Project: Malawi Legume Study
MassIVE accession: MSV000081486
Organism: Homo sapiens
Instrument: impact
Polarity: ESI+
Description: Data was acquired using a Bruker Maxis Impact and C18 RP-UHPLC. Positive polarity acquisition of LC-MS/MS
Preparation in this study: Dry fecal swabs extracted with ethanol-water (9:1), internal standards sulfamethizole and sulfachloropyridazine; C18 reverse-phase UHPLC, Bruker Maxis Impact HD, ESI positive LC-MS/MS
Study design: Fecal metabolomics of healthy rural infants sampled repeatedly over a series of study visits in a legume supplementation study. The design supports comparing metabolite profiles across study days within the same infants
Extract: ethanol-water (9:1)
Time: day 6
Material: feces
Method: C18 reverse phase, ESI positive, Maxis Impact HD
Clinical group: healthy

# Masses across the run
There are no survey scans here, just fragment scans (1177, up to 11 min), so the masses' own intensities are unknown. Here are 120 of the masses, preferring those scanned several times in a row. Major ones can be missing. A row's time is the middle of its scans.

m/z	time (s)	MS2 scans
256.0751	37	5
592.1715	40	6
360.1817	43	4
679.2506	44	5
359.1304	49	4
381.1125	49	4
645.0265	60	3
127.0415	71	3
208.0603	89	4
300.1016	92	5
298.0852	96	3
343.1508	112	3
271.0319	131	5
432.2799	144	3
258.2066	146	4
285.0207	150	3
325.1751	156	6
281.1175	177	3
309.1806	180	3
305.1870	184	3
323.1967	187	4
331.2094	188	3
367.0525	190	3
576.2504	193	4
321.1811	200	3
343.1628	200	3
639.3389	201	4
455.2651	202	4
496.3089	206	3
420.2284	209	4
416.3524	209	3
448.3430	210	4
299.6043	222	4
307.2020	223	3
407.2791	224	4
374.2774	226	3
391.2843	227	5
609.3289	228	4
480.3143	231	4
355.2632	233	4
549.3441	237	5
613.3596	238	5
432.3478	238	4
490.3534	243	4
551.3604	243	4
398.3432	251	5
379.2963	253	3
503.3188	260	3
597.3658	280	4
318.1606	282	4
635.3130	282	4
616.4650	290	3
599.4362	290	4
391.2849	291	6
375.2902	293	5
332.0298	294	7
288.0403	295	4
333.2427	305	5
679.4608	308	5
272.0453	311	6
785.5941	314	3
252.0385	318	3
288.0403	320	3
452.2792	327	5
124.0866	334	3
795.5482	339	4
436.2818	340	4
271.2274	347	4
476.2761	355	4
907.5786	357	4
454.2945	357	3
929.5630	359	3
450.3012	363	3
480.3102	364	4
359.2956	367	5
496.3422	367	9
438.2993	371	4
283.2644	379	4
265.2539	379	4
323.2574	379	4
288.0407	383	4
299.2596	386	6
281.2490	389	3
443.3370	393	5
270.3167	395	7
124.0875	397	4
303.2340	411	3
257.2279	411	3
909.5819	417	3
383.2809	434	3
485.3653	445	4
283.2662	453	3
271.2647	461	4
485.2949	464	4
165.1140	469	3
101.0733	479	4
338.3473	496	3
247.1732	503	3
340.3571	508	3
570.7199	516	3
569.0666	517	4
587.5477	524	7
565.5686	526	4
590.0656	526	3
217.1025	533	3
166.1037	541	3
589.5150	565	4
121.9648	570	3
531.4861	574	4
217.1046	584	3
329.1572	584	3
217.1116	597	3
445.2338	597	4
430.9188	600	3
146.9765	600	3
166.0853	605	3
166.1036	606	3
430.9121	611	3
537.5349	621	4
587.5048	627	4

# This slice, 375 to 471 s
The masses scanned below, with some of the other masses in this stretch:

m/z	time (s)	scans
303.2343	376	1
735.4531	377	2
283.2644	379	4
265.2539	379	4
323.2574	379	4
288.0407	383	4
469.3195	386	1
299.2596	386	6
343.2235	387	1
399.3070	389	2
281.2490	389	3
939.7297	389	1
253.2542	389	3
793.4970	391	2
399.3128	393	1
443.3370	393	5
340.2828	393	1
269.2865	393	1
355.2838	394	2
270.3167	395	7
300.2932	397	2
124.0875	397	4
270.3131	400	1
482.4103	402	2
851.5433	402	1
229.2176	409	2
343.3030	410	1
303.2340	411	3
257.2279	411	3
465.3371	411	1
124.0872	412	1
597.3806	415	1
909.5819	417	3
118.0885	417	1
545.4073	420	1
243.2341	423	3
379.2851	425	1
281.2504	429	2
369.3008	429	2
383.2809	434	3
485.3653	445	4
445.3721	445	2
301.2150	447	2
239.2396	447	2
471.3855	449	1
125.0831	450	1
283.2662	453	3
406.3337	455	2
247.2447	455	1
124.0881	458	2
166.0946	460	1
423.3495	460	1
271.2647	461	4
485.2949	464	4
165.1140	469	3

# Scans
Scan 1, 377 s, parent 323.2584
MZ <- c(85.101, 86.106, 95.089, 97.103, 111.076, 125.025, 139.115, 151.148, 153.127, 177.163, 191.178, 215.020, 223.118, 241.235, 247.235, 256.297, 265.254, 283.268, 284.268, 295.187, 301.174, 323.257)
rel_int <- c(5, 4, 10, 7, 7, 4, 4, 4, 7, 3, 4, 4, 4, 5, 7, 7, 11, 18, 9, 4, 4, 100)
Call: Assigned ions: 265.254 C18H33O+, 153.127 C10H17O+, 85.101 C6H13+. Tentative composition C20H35O3+.

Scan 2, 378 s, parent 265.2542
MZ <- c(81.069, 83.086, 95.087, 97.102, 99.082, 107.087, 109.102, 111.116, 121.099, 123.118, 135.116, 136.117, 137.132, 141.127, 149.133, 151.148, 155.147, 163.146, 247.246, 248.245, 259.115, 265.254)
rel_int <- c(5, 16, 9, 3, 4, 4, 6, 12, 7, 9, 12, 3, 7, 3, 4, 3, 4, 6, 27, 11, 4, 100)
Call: Fragment formulas: 111.116 C8H15+, 83.086 C6H11+. Composition C18H33O+; not identified further. Likely class: Fatty Acyls.

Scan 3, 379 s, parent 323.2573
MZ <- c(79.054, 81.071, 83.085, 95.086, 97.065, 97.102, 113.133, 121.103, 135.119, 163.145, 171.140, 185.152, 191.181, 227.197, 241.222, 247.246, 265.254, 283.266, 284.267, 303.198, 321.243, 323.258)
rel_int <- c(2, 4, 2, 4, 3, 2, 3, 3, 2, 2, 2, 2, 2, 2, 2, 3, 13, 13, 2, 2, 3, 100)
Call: Fragment formulas: 265.254 C18H33O+, 97.065 C6H9O+, 95.086 C7H11+, 81.071 C6H9+. Tentative composition C20H35O3+.

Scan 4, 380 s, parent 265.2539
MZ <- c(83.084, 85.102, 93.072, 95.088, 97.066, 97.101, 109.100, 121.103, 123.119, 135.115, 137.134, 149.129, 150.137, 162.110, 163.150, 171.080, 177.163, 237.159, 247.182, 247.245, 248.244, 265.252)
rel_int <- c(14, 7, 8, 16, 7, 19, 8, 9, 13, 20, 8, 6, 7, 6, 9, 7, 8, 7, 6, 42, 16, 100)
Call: Mass differences fit H2O to 247.245. Tentative composition C18H33O+. A better scan would help confirm this.

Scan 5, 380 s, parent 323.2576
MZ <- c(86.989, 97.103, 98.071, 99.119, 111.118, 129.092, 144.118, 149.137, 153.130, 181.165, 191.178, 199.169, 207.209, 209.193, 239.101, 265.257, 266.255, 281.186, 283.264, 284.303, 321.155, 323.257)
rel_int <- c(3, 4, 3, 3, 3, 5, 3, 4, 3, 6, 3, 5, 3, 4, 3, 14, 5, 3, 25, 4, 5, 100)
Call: Fragment formulas: 199.169 C12H23O2+, 129.092 C7H13O2+, 97.103 C7H13+. Tentative composition C20H35O3+.

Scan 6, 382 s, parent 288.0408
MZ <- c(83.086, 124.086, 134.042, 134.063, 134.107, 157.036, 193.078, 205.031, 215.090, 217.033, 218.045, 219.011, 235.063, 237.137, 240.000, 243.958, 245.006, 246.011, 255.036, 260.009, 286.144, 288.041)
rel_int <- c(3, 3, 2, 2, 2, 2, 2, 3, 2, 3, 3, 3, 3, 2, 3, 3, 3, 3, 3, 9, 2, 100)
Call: Mass differences fit C2H4 to 260.009. By mass alone: 83.086 C6H11+. No confident formula. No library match.

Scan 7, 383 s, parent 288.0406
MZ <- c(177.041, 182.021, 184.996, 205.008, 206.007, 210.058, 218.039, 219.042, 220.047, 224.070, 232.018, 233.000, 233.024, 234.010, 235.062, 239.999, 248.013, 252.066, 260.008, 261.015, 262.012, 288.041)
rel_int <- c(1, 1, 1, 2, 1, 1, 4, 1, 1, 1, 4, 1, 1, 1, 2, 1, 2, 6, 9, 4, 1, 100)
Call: Mass differences fit C2H4 to 260.008. Fragment formulas: 260.008 C11H6ClF3NO+, 184.996 C9H4ClF2+. Tentative composition C13H10ClF3NO+.

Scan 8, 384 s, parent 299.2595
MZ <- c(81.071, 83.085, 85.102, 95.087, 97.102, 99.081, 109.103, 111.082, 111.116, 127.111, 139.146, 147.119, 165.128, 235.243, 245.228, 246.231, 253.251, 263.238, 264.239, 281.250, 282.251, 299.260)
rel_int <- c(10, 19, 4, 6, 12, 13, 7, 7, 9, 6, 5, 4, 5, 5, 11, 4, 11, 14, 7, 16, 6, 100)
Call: Mass differences fit H2O to 281.250, 2 H2O to 263.238, 3 H2O to 245.228, CH2O2 + H2O to 235.243. Assigned product ions: 263.238 C18H31O+, 253.251 C17H33O+, 245.228 C18H29+, 99.081 C6H11O+, 97.102 C7H13+, 83.085 C6H11+. Ion C18H35O3+, likely [M+H]+ of C18H34O3; structure open.

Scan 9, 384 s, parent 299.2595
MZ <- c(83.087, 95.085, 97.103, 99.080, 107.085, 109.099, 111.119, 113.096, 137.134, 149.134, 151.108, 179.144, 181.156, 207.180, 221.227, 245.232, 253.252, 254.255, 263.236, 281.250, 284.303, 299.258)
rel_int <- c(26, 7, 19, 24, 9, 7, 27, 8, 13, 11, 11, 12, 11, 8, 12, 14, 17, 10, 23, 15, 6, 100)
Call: Mass differences fit H2O to 281.250. Composition C18H35O3+; not identified further. A better scan would help confirm this.

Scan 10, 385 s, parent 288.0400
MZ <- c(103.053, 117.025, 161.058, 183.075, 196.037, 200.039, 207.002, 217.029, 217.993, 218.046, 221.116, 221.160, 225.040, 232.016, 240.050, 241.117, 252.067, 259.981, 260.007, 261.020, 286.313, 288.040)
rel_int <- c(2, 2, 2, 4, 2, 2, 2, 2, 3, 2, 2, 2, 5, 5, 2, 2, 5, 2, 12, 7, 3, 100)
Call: Mass differences fit C2H4 to 260.007. No confident formula. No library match.

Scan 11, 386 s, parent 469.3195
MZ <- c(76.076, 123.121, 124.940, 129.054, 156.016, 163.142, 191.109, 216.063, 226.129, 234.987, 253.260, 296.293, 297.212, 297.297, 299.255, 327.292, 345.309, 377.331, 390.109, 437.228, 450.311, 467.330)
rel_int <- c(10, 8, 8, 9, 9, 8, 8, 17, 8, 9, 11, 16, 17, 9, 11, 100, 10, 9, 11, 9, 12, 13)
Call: By mass alone: 76.076 C3H10NO+. No confident formula. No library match.

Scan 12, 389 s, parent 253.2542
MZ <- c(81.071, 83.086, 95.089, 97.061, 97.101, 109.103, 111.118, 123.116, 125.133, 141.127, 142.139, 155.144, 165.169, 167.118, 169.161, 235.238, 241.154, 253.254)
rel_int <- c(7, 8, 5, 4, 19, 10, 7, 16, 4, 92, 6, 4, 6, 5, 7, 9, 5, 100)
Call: Composition C17H33O+; not identified further. A better scan would help confirm this.

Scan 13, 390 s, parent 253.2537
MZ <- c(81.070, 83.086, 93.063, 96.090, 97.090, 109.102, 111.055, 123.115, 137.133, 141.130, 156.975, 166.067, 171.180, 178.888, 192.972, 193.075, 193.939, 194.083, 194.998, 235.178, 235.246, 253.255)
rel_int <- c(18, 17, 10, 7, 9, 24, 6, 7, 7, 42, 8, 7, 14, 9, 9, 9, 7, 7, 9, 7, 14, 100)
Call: By mass alone: 137.133 C10H17+, 109.102 C8H13+, 83.086 C6H11+, 81.070 C6H9+. No confident formula. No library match.

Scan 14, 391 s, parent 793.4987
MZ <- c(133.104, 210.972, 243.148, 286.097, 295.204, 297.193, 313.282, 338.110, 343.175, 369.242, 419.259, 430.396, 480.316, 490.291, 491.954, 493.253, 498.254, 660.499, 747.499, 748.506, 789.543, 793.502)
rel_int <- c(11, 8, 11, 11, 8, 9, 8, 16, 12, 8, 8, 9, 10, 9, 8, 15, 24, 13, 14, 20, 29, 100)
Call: Tentative composition C42H75NaO10P+. Another ion of the same compound would help confirm this.

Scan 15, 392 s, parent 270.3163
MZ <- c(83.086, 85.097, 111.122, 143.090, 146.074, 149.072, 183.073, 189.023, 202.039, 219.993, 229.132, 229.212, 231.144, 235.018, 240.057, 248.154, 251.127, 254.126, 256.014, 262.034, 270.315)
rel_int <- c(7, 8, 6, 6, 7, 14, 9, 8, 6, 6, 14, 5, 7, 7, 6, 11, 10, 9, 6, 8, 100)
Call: Tentative composition C18H40N+.

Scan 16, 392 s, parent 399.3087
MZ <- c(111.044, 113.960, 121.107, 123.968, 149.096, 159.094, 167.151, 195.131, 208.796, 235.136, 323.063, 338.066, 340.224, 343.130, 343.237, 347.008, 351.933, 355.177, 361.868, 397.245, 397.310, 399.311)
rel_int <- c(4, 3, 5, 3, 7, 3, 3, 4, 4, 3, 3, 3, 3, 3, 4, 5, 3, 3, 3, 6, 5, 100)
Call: Tentative composition C21H44NaO5+. Another ion of the same compound would help confirm this.

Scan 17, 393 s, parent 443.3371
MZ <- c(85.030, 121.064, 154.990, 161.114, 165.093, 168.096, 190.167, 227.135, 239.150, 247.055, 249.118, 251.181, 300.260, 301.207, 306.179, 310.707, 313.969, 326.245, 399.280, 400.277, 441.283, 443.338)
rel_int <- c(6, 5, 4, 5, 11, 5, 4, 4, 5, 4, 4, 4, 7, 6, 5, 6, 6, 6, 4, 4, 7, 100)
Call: Tentative composition C23H48NaO6+. Another ion of the same compound would help confirm this.

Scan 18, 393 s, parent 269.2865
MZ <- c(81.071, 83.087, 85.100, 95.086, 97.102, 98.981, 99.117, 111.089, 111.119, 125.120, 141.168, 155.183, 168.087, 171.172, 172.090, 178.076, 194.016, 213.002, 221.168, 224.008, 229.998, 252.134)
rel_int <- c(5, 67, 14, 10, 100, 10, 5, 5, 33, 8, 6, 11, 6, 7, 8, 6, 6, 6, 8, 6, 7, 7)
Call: A weak lead: FOH 18:1, C18H36O, [M+H]+. A better scan would help confirm this.

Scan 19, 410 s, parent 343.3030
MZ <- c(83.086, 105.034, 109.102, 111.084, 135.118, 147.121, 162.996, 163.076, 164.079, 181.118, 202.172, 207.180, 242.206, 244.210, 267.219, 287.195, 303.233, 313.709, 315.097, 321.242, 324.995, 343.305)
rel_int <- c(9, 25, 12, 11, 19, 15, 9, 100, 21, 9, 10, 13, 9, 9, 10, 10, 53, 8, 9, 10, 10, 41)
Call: By mass alone: 109.102 C8H13+, 83.086 C6H11+. No confident formula. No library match.

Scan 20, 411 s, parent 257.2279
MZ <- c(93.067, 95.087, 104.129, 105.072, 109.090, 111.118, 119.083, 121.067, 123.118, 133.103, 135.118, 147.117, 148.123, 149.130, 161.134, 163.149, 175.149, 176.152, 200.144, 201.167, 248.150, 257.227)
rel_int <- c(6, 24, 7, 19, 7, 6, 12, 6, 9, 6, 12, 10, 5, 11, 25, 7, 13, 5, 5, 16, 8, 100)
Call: Tentative composition C19H29+. A better scan would help confirm this.

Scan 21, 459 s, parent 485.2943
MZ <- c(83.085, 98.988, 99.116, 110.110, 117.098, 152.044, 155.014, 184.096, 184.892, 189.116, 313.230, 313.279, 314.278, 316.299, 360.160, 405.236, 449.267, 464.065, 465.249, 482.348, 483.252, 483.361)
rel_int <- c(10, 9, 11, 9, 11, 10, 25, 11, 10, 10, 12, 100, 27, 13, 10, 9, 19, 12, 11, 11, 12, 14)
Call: Tentative composition C26H45O6S+. A better scan would help confirm this.

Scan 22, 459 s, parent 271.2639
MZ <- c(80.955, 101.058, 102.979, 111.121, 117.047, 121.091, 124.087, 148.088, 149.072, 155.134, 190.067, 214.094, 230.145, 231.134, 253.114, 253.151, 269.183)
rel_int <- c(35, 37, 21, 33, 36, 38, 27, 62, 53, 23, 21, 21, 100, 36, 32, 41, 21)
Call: Tentative composition C17H35O2+. A better scan would help confirm this.

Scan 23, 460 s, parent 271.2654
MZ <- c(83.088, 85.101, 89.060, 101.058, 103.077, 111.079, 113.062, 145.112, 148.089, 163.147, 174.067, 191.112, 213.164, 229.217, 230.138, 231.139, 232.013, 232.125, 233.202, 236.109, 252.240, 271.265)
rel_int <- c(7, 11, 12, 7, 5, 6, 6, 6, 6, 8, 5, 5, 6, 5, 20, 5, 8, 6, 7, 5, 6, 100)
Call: Mass differences fit C3H6 to 229.217. Tentative composition C17H35O2+. A better scan would help confirm this.

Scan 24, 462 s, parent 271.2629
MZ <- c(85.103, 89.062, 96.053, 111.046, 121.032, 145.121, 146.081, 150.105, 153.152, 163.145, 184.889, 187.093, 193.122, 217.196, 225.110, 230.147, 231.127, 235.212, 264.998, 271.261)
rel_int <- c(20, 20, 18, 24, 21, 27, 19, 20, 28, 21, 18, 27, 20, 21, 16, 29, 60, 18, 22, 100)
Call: Tentative composition C17H35O2+. A better scan would help confirm this.

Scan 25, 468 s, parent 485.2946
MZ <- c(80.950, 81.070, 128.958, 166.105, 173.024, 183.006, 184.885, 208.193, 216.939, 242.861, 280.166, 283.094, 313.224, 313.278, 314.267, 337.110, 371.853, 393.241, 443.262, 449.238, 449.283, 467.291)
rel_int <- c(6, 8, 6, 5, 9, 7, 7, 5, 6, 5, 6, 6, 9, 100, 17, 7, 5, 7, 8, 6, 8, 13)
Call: Tentative composition C26H45O6S+. A better scan would help confirm this.

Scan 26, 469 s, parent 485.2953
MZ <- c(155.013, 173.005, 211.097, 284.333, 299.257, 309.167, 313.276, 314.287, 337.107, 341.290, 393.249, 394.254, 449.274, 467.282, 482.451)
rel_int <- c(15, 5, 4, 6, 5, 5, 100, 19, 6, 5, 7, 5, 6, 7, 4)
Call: Ion C26H45O6S+, likely [M+H]+ of C26H44O6S; structure open. Likely class: Benzene and substituted derivatives.

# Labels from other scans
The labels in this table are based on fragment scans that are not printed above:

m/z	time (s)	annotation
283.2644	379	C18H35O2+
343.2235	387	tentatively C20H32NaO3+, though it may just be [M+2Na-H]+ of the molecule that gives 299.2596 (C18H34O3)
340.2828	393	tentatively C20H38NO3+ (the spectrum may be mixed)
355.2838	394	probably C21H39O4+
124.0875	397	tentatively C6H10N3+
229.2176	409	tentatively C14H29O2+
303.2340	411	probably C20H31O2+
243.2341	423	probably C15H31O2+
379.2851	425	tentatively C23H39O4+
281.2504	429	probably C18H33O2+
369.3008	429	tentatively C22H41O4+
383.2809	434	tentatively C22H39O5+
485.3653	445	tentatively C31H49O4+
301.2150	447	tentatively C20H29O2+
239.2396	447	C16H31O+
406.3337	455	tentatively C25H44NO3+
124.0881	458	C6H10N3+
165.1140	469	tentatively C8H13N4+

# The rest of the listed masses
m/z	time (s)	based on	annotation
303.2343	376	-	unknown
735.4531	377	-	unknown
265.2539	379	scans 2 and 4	C18H33O+
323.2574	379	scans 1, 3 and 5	tentatively C20H35O3+
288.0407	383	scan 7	tentatively C13H10ClF3NO+
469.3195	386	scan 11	unknown
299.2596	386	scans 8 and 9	probably C18H34O3 [M+H]+
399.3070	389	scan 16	tentatively C21H44NaO5+
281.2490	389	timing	probably [M+H-H2O]+ of the molecule that gives 299.2596 (C18H34O3)
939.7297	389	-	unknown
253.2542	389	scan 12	probably C17H33O+
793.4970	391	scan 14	tentatively C42H75NaO10P+
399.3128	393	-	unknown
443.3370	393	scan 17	tentatively C23H48NaO6+
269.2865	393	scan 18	tentatively FOH 18:1, C18H36O [M+H]+
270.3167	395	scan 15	tentatively C18H40N+
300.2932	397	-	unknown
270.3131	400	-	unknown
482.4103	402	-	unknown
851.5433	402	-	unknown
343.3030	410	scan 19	unknown
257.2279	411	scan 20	tentatively C19H29+
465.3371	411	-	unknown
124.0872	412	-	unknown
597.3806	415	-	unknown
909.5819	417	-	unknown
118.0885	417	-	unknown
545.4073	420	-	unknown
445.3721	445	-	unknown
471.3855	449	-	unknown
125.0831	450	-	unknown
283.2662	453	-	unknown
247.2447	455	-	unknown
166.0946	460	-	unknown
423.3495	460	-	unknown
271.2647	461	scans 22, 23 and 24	tentatively C17H35O2+
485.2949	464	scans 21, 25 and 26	probably C26H44O6S [M+H]+

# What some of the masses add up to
- At 386 s, 2 masses probably come from one molecule, C18H34O3: 299.2596 [M+H]+ and 281.2490 [M+H-H2O]+.